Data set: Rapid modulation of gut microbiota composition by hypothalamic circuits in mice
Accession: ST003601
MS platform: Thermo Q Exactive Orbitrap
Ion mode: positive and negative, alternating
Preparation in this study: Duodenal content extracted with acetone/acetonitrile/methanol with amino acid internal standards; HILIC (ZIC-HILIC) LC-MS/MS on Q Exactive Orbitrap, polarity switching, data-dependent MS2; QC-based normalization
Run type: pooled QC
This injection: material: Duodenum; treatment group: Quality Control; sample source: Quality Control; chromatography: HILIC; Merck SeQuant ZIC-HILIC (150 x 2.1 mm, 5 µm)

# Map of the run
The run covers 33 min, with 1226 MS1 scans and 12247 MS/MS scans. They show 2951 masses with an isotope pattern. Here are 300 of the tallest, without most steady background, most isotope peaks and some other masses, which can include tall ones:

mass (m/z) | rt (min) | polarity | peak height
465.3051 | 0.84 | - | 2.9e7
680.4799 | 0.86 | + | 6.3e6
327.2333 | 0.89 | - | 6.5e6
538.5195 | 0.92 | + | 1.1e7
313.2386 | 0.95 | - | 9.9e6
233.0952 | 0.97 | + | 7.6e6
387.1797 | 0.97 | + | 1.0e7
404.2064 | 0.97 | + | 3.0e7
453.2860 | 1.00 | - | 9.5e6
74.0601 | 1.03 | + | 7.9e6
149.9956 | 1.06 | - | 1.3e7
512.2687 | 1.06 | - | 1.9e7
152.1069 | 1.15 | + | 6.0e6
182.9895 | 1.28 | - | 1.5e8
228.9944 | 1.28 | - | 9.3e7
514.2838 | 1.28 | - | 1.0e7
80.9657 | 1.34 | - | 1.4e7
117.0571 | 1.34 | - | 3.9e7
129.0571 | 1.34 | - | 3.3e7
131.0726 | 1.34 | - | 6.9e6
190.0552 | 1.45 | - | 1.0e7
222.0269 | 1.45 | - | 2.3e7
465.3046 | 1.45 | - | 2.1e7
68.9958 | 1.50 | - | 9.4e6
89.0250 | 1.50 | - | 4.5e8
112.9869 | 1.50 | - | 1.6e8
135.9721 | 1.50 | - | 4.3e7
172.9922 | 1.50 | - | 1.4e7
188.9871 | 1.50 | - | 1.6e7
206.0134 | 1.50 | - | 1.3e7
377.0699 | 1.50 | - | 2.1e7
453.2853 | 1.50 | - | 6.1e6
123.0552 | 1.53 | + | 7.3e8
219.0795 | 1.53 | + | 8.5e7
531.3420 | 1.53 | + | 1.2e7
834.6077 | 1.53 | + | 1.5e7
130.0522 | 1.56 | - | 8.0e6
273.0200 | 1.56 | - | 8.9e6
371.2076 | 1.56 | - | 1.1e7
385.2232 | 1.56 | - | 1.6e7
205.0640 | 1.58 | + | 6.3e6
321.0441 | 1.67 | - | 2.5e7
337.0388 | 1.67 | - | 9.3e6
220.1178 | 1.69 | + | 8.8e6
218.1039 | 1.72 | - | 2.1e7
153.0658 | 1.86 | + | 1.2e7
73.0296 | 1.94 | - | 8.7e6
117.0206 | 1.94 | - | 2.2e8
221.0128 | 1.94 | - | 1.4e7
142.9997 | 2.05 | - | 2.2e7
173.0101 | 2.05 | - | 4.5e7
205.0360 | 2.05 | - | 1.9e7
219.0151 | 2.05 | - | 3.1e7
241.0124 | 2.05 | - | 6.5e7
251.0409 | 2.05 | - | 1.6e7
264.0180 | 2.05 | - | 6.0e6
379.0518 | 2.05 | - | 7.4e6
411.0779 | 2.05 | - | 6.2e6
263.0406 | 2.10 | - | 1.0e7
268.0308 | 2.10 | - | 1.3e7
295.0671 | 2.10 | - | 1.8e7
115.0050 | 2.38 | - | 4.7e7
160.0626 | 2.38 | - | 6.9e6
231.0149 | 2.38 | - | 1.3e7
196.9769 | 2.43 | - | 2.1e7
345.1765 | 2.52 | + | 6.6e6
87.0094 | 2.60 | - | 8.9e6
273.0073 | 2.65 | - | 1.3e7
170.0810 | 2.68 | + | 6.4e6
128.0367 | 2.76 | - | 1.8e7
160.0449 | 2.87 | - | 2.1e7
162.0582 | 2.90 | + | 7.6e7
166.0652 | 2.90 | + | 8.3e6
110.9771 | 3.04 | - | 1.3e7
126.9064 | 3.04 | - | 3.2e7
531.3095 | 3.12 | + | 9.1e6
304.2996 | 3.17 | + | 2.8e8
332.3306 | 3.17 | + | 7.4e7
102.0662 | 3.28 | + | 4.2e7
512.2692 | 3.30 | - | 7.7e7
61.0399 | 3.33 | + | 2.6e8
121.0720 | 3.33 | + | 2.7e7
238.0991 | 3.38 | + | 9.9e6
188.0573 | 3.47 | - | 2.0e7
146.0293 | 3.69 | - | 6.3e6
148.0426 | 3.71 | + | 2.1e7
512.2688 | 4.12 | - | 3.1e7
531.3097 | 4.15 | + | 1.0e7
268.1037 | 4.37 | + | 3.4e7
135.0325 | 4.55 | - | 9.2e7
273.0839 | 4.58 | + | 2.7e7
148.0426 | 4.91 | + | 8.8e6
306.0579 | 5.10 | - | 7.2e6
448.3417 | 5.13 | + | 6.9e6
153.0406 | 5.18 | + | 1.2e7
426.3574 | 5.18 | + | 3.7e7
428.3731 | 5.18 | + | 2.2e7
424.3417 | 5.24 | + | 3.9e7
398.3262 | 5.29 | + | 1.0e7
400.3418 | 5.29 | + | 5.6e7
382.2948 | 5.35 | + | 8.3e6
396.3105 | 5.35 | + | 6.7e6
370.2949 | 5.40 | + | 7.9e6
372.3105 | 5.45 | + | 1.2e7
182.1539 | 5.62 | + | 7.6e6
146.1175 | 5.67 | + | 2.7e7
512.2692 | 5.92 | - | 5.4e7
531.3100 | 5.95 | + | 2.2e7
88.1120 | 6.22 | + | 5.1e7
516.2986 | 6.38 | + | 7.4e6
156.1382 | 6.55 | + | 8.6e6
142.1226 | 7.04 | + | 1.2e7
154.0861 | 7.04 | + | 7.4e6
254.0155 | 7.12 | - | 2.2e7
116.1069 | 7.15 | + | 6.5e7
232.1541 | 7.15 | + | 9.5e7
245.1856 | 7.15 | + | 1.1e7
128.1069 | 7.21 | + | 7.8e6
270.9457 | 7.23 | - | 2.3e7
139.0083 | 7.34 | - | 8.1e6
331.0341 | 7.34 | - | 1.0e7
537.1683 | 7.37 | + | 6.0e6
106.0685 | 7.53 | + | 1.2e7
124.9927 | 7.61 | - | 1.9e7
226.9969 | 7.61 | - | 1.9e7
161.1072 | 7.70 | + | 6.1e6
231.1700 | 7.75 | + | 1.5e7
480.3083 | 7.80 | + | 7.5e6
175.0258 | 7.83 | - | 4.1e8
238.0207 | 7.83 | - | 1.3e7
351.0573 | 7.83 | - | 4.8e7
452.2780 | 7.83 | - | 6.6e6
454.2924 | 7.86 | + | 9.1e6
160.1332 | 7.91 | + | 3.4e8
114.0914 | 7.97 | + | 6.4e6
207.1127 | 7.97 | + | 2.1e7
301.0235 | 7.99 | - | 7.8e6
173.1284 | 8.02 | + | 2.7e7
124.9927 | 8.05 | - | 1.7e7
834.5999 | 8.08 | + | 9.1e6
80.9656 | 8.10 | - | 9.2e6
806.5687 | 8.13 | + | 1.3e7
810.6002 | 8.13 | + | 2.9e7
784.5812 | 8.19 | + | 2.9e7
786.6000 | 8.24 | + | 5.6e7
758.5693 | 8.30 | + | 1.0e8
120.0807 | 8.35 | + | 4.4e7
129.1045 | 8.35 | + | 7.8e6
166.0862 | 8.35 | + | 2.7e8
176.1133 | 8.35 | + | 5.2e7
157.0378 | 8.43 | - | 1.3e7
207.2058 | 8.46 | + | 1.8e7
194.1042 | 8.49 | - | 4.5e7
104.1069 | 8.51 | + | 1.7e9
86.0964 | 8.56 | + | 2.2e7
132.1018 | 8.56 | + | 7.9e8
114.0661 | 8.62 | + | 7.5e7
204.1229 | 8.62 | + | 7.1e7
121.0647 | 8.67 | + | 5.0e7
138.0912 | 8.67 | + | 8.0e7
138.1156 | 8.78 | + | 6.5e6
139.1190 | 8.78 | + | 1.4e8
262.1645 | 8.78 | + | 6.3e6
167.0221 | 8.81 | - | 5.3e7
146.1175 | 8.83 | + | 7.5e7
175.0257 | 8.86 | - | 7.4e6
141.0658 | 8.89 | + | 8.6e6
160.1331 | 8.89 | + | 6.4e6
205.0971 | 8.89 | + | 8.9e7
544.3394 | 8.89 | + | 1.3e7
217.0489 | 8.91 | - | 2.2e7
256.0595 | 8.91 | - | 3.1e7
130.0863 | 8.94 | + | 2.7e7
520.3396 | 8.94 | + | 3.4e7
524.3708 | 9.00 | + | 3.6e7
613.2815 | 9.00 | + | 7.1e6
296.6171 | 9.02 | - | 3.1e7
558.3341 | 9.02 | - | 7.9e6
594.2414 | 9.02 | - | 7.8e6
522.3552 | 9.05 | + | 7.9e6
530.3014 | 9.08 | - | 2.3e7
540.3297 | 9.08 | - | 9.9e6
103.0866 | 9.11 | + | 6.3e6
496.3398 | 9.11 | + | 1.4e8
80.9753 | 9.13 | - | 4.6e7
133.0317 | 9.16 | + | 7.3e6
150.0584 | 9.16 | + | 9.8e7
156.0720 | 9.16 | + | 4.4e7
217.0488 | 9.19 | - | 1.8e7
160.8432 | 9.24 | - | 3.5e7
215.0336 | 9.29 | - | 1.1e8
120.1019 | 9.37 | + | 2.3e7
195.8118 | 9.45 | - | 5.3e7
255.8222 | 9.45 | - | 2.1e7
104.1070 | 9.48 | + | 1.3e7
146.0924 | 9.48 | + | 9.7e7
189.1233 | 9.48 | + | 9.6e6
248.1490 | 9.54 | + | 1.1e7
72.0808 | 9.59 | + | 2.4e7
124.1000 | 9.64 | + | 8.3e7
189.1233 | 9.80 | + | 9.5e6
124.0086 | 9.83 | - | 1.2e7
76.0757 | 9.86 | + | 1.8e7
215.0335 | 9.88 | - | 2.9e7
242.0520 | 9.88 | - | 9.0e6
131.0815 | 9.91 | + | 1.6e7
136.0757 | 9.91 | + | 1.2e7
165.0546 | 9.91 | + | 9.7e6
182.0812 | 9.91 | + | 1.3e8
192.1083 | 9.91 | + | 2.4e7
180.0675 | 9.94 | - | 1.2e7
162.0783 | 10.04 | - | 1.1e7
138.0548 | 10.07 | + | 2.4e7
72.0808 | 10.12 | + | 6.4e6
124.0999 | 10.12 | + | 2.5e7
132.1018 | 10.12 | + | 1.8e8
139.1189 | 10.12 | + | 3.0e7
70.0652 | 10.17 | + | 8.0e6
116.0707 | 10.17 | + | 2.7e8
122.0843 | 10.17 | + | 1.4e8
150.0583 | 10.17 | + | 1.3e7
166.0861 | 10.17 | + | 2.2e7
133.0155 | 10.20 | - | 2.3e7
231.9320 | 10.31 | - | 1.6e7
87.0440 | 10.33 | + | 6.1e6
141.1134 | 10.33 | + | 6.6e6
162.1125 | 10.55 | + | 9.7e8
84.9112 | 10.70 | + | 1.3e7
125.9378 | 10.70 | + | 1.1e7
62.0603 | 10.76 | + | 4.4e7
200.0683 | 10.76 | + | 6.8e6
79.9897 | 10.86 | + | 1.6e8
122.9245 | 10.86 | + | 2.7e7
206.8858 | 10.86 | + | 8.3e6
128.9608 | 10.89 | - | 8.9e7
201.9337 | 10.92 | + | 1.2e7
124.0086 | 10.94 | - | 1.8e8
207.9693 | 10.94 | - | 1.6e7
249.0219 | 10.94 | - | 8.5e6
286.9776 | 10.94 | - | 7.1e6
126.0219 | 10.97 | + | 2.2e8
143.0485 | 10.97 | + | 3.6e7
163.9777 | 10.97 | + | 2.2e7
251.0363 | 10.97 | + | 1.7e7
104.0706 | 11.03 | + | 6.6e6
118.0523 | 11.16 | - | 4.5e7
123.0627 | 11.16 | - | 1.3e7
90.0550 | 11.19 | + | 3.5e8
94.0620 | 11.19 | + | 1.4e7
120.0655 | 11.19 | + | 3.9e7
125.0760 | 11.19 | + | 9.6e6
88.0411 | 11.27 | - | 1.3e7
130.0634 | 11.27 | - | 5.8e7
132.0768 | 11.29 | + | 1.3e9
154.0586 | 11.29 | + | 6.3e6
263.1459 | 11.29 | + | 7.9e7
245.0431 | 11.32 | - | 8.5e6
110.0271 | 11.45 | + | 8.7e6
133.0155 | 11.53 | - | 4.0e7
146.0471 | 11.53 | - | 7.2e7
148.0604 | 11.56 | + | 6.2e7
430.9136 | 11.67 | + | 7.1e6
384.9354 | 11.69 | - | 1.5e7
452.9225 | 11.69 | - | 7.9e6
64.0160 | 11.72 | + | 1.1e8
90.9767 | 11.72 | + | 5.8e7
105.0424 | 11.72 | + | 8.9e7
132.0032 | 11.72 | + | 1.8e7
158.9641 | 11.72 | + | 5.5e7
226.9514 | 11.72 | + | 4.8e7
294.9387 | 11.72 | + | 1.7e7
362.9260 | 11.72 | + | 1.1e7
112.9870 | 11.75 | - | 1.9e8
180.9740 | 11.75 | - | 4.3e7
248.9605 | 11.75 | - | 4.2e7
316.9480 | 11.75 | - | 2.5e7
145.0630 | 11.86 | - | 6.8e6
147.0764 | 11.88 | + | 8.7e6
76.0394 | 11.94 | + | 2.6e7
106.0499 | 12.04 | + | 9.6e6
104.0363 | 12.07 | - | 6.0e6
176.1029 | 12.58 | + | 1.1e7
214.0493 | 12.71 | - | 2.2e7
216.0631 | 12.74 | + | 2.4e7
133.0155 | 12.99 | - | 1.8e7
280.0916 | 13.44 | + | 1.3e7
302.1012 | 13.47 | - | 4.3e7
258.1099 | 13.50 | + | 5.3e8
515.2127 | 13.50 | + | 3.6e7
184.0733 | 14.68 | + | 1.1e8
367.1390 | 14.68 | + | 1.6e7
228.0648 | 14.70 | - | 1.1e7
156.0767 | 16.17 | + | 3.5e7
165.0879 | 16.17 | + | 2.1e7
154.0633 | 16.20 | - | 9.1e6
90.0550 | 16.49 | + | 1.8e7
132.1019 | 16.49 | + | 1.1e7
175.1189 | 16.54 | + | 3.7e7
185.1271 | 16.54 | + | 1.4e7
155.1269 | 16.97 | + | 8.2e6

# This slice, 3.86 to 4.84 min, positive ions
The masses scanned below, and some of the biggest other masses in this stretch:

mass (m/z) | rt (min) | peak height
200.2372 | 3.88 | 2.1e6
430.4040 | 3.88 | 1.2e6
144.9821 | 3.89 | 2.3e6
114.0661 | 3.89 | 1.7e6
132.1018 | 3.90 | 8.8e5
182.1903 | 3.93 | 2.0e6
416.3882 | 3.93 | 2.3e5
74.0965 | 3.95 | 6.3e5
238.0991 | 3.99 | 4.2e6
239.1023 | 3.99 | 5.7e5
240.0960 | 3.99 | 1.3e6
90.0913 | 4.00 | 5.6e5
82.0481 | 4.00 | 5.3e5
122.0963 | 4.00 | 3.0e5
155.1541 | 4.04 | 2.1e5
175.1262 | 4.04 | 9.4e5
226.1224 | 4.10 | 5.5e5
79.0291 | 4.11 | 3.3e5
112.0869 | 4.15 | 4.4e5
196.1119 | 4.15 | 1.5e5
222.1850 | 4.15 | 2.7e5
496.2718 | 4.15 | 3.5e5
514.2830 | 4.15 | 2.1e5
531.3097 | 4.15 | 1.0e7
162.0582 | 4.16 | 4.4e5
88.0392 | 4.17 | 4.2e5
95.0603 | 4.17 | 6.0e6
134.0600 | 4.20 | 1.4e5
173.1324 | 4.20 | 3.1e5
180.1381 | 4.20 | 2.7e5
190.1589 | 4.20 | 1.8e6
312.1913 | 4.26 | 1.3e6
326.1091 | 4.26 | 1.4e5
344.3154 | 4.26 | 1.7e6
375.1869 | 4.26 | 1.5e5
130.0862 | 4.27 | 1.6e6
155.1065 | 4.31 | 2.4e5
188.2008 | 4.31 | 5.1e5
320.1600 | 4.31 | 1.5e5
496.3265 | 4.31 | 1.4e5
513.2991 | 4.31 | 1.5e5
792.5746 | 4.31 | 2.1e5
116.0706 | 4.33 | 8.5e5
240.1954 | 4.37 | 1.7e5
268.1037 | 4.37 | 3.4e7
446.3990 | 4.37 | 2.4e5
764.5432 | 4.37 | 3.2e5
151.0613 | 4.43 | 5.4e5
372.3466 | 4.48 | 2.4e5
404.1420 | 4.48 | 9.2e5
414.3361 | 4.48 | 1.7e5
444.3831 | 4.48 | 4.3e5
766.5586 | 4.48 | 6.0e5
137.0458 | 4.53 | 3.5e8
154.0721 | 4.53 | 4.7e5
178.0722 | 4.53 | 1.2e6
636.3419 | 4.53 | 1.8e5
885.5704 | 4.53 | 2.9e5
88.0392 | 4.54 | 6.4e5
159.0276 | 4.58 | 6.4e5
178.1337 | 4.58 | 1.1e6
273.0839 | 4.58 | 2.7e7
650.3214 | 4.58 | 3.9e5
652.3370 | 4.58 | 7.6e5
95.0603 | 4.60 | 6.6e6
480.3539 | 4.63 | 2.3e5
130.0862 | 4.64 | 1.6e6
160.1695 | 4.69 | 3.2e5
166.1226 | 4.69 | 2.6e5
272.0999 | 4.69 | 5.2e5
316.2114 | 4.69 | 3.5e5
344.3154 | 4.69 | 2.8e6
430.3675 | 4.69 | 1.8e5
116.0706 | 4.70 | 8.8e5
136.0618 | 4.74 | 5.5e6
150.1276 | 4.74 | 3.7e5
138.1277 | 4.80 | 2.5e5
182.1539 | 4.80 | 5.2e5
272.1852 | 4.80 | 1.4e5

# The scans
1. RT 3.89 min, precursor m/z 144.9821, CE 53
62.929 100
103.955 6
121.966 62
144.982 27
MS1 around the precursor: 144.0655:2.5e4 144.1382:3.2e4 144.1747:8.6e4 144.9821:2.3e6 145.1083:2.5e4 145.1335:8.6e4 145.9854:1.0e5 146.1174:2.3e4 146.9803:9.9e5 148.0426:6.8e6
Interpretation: Likely inorganic or metal-containing ion.

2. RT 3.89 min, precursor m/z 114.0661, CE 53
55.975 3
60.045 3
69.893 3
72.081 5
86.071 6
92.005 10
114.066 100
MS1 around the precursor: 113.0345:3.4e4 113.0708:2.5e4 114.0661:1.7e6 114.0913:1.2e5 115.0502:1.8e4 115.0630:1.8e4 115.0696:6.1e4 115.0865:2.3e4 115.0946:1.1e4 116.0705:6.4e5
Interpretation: Best ion formula, uncertain: C4H8N3O+.

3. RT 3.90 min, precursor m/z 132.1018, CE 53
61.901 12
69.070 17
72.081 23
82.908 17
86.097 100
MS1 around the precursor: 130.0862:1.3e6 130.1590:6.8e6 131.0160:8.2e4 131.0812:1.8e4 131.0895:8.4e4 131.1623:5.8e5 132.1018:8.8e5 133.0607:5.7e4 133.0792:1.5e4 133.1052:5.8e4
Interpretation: Ion C6H14NO2+, likely [M+H]+ of C6H13NO2; structure open.
Fragment ions:
69.070 C5H9+
72.081 C4H10N+
86.097 C5H12N+
Structure candidates for C6H13NO2 [M+H]+, most likely first:
Norleucine, CCCCC(N)C(=O)O 25%
Leucine, CC(C)CC(N)C(=O)O 4%
other 71%

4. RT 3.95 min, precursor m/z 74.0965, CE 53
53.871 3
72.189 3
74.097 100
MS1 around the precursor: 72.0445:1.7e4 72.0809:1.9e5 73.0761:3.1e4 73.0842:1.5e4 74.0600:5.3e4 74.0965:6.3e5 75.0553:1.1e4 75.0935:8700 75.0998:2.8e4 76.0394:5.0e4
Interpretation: The ion is C4H12N+. A better scan would help confirm this.

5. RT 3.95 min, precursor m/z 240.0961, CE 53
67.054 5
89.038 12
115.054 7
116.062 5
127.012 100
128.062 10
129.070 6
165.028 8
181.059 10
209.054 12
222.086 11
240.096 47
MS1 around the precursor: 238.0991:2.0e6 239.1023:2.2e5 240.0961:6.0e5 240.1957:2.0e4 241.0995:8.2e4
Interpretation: The ion is C13H17ClNO+. What was isolated is the M+2 isotope of that ion.

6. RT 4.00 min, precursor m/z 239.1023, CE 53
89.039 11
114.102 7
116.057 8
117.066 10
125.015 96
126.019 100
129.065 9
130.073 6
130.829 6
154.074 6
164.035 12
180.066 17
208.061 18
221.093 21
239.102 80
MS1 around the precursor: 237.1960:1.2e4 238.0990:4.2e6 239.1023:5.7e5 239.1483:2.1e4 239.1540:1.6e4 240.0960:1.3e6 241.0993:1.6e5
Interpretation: The ion is C13H17ClNO+. What was isolated is the M+1 isotope of that ion.

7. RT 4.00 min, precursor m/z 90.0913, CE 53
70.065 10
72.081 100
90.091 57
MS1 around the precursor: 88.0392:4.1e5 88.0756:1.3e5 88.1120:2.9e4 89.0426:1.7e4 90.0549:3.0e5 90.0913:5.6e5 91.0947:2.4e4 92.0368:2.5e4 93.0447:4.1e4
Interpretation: [M+H]+ of C4H11NO, probably Dimethylethanolamine, CN(C)CCO.
Fragment ions:
72.081 C4H10N+
90.091 C4H12NO+ precursor
Structure candidates for C4H11NO [M+H]+, most likely first:
Dimethylethanolamine, CN(C)CCO 77%
other 23%

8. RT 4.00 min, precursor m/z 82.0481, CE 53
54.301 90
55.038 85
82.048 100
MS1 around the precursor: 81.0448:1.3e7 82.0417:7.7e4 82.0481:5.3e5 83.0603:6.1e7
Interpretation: The ion is C4H5N2+. What was isolated is the M+1 isotope of that ion.

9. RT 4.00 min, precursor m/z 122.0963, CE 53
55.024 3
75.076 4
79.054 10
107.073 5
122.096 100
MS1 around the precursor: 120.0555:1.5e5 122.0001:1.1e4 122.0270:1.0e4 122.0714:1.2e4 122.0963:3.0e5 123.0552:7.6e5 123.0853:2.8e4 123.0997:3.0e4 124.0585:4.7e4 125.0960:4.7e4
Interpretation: Ion C8H12N+, likely [M+H]+ of C8H11N; structure open.
Fragment ions:
79.054 C6H7+
107.073 C7H9N+•
122.096 C8H12N+ precursor

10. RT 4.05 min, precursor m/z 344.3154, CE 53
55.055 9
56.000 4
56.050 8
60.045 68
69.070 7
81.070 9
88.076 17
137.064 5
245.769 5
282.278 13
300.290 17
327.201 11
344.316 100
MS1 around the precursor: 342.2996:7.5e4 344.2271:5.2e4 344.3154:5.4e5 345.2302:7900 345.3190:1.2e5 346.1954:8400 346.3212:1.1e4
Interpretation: Best ion formula, uncertain: C20H42NO3+.
Fragment ions:
55.055 C4H7+
56.050 C3H6N+
60.045 C2H6NO+
69.070 C5H9+
81.070 C6H9+
88.076 C4H10NO+
282.278 C18H36NO+
300.290 C18H38NO2+
344.316 C20H42NO3+ precursor
Structure candidates for C20H41NO3 [M+H]+, most likely first:
4-(hydroxymethyl)-2-methyl-6-tetradecyl-1,3-oxazinan-5-ol, CCCCCCCCCCCCCCC1OC(C)NC(CO)C1O 7%
other 93%

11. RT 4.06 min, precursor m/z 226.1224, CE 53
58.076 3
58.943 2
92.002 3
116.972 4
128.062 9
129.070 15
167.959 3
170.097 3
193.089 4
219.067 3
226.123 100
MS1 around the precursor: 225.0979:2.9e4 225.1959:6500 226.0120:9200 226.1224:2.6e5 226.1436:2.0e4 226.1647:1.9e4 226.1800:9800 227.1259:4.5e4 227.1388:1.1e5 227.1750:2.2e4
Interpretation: Best ion formula, uncertain: C15H16NO+.
Fragment ions:
128.062 C10H8+•
129.070 C10H9+
170.097 C12H12N+
193.089 C14H11N+•
226.123 C15H16NO+ precursor
Structure candidates, most likely first:
1-[6-(dimethylamino)naphthalen-2-yl]prop-2-en-1-one, C=CC(=O)c1ccc2cc(N(C)C)ccc2c1 as [M+H]+ 17%
4-(7-methyl-2,3-dihydro-1H-indolizin-4-ium-6-yl)phenol, Cc1cc2[n+](cc1-c1ccc(O)cc1)CCC2 as [M]+ 9%
2-methyl-1-phenyl-6,7-dihydro-5H-isoindol-4-one, Cn1cc2c(c1-c1ccccc1)CCCC2=O as [M+H]+ 6%
other 68%

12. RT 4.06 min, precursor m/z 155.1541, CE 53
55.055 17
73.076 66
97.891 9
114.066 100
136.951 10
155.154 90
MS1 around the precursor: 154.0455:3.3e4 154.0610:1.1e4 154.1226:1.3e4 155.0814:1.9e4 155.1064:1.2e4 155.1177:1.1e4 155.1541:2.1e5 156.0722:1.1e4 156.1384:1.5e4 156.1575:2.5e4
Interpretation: Best ion formula, uncertain: C9H19N2+.

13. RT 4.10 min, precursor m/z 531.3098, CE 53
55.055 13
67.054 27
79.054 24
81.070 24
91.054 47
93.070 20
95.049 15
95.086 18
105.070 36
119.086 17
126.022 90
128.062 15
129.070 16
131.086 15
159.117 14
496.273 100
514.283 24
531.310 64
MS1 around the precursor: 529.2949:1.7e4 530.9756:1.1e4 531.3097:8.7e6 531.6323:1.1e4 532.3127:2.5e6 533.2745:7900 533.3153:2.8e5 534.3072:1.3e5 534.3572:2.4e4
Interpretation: Best formula C26H43NO7S as [M+NH4]+; not identified further.
Fragment ions:
55.055 C4H7+
67.054 C5H7+
79.054 C6H7+
81.070 C6H9+
91.054 C7H7+
93.070 C7H9+
95.049 C6H7O+
95.086 C7H11+
105.070 C8H9+
119.086 C9H11+
126.022 C2H8NO3S+
128.062 C10H8+•
129.070 C10H9+
131.086 C10H11+
159.117 C12H15+
496.273 C26H42NO6S+
514.283 C26H44NO7S+
531.310 C26H47N2O7S+ precursor

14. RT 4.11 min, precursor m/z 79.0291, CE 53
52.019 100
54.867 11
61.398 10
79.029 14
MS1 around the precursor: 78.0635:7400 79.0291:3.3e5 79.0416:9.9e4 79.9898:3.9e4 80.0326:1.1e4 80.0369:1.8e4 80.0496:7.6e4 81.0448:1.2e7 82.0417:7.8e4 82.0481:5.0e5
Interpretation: Ion C4H3N2+, likely [M+H]+ of C4H2N2; structure open. A better scan would help confirm this.
Fragment ions:
52.019 C3H2N+
79.029 C4H3N2+ precursor

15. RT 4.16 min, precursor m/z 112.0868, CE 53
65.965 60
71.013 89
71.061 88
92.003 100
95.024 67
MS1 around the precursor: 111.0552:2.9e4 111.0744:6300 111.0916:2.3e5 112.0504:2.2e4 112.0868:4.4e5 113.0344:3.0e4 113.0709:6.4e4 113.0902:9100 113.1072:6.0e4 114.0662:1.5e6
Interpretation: Best ion formula, uncertain: C5H10N3+. Some main peaks are unassigned, so the spectrum may be mixed.

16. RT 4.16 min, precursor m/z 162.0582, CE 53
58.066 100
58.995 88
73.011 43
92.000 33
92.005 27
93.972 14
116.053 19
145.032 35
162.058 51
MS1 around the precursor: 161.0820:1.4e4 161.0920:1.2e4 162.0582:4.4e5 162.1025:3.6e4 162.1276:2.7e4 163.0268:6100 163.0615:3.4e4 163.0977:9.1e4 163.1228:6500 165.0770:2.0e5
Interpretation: Ion C6H12NO2S+, likely [M+H]+ of C6H11NO2S; structure open.
Fragment ions:
58.066 C3H8N+
58.995 C2H3S+
73.011 C3H5S+
116.053 C5H10NS+
145.032 C6H9O2S+
162.058 C6H12NO2S+ precursor
Structure candidates for C6H11NO2S [M+H]+, most likely first:
CC1(C)NC(C(=O)O)CS1 29%
2-ethyl-1,3-thiazolidine-4-carboxylic acid, CCC1NC(C(=O)O)CS1 24%
6-methylthiomorpholine-3-carboxylic acid, CC1CNC(C(=O)O)CS1 4%
other 43%

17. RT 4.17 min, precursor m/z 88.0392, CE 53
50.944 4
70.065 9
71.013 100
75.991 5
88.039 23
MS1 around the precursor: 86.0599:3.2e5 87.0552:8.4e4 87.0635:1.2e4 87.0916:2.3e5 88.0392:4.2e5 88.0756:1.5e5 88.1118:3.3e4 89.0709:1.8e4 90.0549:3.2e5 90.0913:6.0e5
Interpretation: The ion is C3H6NO2+.
Fragment ions:
71.013 C3H3O2+
88.039 C3H6NO2+ precursor

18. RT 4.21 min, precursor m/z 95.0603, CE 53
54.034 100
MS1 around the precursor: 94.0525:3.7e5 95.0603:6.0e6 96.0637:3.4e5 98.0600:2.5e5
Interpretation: The ion is C5H7N2+. May be an in-source fragment.
Fragment ions:
54.034 C3H4N+

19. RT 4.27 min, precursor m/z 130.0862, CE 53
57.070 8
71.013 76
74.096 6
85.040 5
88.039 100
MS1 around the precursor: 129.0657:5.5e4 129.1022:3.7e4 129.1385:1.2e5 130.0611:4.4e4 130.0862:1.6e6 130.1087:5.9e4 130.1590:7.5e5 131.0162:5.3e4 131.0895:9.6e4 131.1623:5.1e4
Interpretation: Ion C6H12NO2+, likely [M+H]+ of C6H11NO2; structure open.
Fragment ions:
57.070 C4H9+
71.013 C3H3O2+
74.096 C4H12N+
88.039 C3H6NO2+
Structure candidates for C6H11NO2 [M+H]+, most likely first:
CC(C)NC(=O)C=CO (in silico) 9%
3-propoxyprop-2-enamide, CCCOC=CC(N)=O 3%
3-hydroxy-N-propylprop-2-enamide, CCCNC(=O)C=CO 3%
other 85%

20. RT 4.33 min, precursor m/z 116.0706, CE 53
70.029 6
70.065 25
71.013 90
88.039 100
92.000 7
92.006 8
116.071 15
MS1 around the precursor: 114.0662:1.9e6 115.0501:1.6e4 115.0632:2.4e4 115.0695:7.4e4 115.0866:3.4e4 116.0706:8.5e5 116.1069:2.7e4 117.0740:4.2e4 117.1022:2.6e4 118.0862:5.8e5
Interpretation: Ion C5H10NO2+, likely [M+H]+ of C5H9NO2; structure open.
Fragment ions:
70.029 C3H4NO+
70.065 C4H8N+
71.013 C3H3O2+
88.039 C3H6NO2+
116.071 C5H10NO2+ precursor

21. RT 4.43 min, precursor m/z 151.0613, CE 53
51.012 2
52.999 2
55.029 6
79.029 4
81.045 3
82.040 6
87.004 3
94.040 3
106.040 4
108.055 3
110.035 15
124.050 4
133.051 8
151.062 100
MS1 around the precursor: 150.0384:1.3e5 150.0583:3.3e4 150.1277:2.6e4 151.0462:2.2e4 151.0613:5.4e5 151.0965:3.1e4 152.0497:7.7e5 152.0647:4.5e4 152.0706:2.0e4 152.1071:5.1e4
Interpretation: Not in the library, but it fragments like Hypoxanthine (O=c1[nH]cnc2[nH]cnc12) offset by +14.0157 = +CH2. 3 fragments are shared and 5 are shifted. So [M+H]+ of C6H6N4O. The link is tentative.
Fragment ions:
55.029 C2H3N2+
79.029 C4H3N2+
81.045 C4H5N2+
82.040 C3H4N3+
94.040 C4H4N3+
106.040 C5H4N3+
108.055 C5H6N3+
110.035 C4H4N3O+
124.050 C5H6N3O+
133.051 C6H5N4+
151.062 C6H7N4O+ precursor

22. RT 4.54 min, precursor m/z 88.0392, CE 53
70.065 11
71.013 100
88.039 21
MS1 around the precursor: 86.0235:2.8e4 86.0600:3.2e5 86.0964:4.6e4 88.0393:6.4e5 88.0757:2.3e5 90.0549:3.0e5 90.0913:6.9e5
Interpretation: The ion is C3H6NO2+.
Fragment ions:
71.013 C3H3O2+
88.039 C3H6NO2+ precursor

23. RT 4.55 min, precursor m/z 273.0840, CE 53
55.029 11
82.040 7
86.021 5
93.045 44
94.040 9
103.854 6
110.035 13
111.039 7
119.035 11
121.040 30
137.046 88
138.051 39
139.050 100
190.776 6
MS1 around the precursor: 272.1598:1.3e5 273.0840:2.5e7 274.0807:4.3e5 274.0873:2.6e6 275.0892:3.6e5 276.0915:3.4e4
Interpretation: The ion is C10H9N8O2+. This ion alone may not settle the call.
Fragment ions:
55.029 C2H3N2+
82.040 C3H4N3+
93.045 C5H5N2+
94.040 C4H4N3+
110.035 C4H4N3O+
119.035 C5H3N4+
121.040 C6H5N2O+
137.046 C5H5N4O+
139.050 C6H7N2O2+

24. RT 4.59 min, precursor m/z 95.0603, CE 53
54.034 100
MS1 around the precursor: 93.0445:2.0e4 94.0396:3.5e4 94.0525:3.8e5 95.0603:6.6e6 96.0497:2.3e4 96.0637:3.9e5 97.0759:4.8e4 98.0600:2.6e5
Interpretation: The ion is C5H7N2+.
Fragment ions:
54.034 C3H4N+

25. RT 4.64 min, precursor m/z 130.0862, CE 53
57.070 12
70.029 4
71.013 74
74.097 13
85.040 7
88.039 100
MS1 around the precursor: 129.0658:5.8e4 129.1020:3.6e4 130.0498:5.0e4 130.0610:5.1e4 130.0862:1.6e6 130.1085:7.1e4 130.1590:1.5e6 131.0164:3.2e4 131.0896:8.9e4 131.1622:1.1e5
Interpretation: Ion C6H12NO2+, likely [M+H]+ of C6H11NO2; structure open.
Fragment ions:
57.070 C4H9+
70.029 C3H4NO+
71.013 C3H3O2+
74.097 C4H12N+
88.039 C3H6NO2+
Structure candidates for C6H11NO2 [M+H]+, most likely first:
CC(C)NC(=O)C=CO (in silico) 9%
3-propoxyprop-2-enamide, CCCOC=CC(N)=O 3%
3-hydroxy-N-propylprop-2-enamide, CCCNC(=O)C=CO 3%
other 85%

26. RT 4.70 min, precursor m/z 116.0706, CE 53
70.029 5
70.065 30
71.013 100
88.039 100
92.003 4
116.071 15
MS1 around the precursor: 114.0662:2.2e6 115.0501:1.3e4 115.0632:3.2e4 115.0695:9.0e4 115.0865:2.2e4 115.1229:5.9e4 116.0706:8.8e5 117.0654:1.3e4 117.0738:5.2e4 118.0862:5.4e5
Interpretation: Ion C5H10NO2+, likely [M+H]+ of C5H9NO2; structure open.
Fragment ions:
70.029 C3H4NO+
70.065 C4H8N+
71.013 C3H3O2+
88.039 C3H6NO2+
116.071 C5H10NO2+ precursor

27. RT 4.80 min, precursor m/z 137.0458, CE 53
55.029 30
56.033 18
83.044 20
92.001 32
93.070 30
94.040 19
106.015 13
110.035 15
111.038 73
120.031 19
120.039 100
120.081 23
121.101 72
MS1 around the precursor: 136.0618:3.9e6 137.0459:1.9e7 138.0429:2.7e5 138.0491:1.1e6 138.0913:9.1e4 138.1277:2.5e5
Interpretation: The ion is C5H5N4O+. A better scan would help confirm this. Some main peaks are unassigned, so the spectrum may be mixed.

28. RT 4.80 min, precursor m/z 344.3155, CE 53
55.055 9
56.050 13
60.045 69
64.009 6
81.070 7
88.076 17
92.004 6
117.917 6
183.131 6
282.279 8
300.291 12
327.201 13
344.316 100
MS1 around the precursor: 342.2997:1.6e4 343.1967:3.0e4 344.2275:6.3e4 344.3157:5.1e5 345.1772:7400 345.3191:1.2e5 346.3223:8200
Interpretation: Best ion formula, uncertain: C20H42NO3+.
Fragment ions:
55.055 C4H7+
56.050 C3H6N+
60.045 C2H6NO+
81.070 C6H9+
88.076 C4H10NO+
282.279 C18H36NO+
300.291 C18H38NO2+
344.316 C20H42NO3+ precursor
Structure candidates for C20H41NO3 [M+H]+, most likely first:
4-(hydroxymethyl)-2-methyl-6-tetradecyl-1,3-oxazinan-5-ol, CCCCCCCCCCCCCCC1OC(C)NC(CO)C1O 7%
other 93%

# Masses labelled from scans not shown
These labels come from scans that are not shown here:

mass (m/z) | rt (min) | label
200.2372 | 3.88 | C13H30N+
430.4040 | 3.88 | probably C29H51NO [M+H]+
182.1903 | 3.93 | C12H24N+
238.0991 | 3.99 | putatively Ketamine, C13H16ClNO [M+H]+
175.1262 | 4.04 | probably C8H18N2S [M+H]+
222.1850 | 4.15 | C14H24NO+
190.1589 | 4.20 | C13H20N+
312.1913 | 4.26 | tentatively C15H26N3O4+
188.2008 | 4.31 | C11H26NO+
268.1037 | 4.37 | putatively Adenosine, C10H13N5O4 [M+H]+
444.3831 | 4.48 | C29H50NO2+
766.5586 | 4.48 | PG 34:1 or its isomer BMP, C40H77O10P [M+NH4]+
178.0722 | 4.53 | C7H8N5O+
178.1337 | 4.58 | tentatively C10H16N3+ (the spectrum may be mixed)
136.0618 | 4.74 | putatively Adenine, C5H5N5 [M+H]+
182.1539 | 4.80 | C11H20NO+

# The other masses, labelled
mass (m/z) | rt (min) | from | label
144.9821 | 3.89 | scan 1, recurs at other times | probably an inorganic or metal-containing ion (perhaps background, or a peak's tail)
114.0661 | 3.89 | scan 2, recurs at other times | tentatively C4H8N3O+ (perhaps background, or a peak's tail)
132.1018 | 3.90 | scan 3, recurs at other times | probably C6H13NO2 [M+H]+ (perhaps background, or a peak's tail)
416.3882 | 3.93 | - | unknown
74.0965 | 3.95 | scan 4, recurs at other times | probably C4H12N+ (perhaps background, or a peak's tail)
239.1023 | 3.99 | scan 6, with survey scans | probably an isotope peak of 238.0991
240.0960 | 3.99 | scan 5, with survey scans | probably an isotope peak of 238.0991
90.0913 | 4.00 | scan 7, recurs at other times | likely Dimethylethanolamine, C4H11NO [M+H]+ (perhaps background, or a peak's tail)
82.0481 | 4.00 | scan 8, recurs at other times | perhaps an isotope peak of C4H5N2+ (perhaps background, or a peak's tail)
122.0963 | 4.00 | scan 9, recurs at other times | probably C8H11N [M+H]+ (perhaps background, or a peak's tail)
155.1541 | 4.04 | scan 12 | tentatively C9H19N2+
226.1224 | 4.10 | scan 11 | tentatively C15H16NO+
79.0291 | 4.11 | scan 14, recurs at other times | probably C4H2N2 [M+H]+ (perhaps background, or a peak's tail)
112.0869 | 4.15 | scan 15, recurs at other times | tentatively C5H10N3+ (the spectrum may be mixed) (perhaps background, or a peak's tail)
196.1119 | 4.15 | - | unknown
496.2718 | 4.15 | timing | probably [M+H-H2O]+ of the molecule that gives 531.3097 (C26H43NO7S)
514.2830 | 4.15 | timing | probably [M+H]+ of the molecule that gives 531.3097 (C26H43NO7S)
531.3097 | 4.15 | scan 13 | probably C26H43NO7S [M+NH4]+
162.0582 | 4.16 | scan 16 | probably C6H11NO2S [M+H]+
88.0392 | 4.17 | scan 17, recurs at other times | C3H6NO2+ (perhaps background, or a peak's tail)
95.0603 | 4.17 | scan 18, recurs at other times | C5H7N2+ (perhaps background, or a peak's tail)
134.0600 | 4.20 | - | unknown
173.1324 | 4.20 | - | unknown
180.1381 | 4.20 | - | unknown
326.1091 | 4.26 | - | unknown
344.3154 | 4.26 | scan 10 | tentatively C20H42NO3+
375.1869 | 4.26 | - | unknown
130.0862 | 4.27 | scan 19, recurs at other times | probably C6H11NO2 [M+H]+ (perhaps background, or a peak's tail)
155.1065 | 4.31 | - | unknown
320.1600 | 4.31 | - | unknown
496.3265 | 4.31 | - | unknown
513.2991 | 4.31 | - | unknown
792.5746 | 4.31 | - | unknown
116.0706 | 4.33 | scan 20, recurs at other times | probably C5H9NO2 [M+H]+ (perhaps background, or a peak's tail)
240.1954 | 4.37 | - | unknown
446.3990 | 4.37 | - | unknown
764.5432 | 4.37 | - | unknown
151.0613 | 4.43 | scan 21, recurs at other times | probably C6H6N4O [M+H]+ (perhaps background, or a peak's tail)
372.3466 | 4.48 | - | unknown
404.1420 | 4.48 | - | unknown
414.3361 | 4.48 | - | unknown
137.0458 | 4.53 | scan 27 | probably C5H5N4O+ (the spectrum may be mixed), which with 159.0276, 154.0721 and 273.0839 fits [M+H]+ of C5H4N4O
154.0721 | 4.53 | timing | probably [M+NH4]+ of the molecule that gives 137.0458 (C5H4N4O)
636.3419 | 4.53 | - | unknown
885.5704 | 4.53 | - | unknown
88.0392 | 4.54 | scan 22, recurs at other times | C3H6NO2+ (perhaps background, or a peak's tail)
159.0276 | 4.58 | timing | probably [M+Na]+ of the molecule that gives 137.0458 (C5H4N4O)
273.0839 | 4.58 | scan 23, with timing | probably [2M+H]+ of the molecule that gives 137.0458 (C5H4N4O)
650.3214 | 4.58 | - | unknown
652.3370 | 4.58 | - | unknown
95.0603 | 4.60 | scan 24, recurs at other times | C5H7N2+ (perhaps background, or a peak's tail)
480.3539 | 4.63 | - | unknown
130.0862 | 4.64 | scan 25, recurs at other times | probably C6H11NO2 [M+H]+ (perhaps background, or a peak's tail)
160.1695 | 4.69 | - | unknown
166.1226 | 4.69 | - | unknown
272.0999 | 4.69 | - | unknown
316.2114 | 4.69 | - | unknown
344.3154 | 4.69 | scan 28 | tentatively C20H42NO3+
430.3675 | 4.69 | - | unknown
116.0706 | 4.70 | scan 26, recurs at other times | probably C5H9NO2 [M+H]+ (perhaps background, or a peak's tail)
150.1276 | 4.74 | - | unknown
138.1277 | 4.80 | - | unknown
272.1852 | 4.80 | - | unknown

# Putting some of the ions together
- At 4.15 min, 3 masses probably come from one molecule, C26H43NO7S: 531.3097 [M+NH4]+, 514.2830 [M+H]+ and 496.2718 [M+H-H2O]+.
- At 4.53 min, 4 masses probably come from one molecule, C5H4N4O: 137.0458 [M+H]+, 159.0276 [M+Na]+, 154.0721 [M+NH4]+ and 273.0839 [2M+H]+.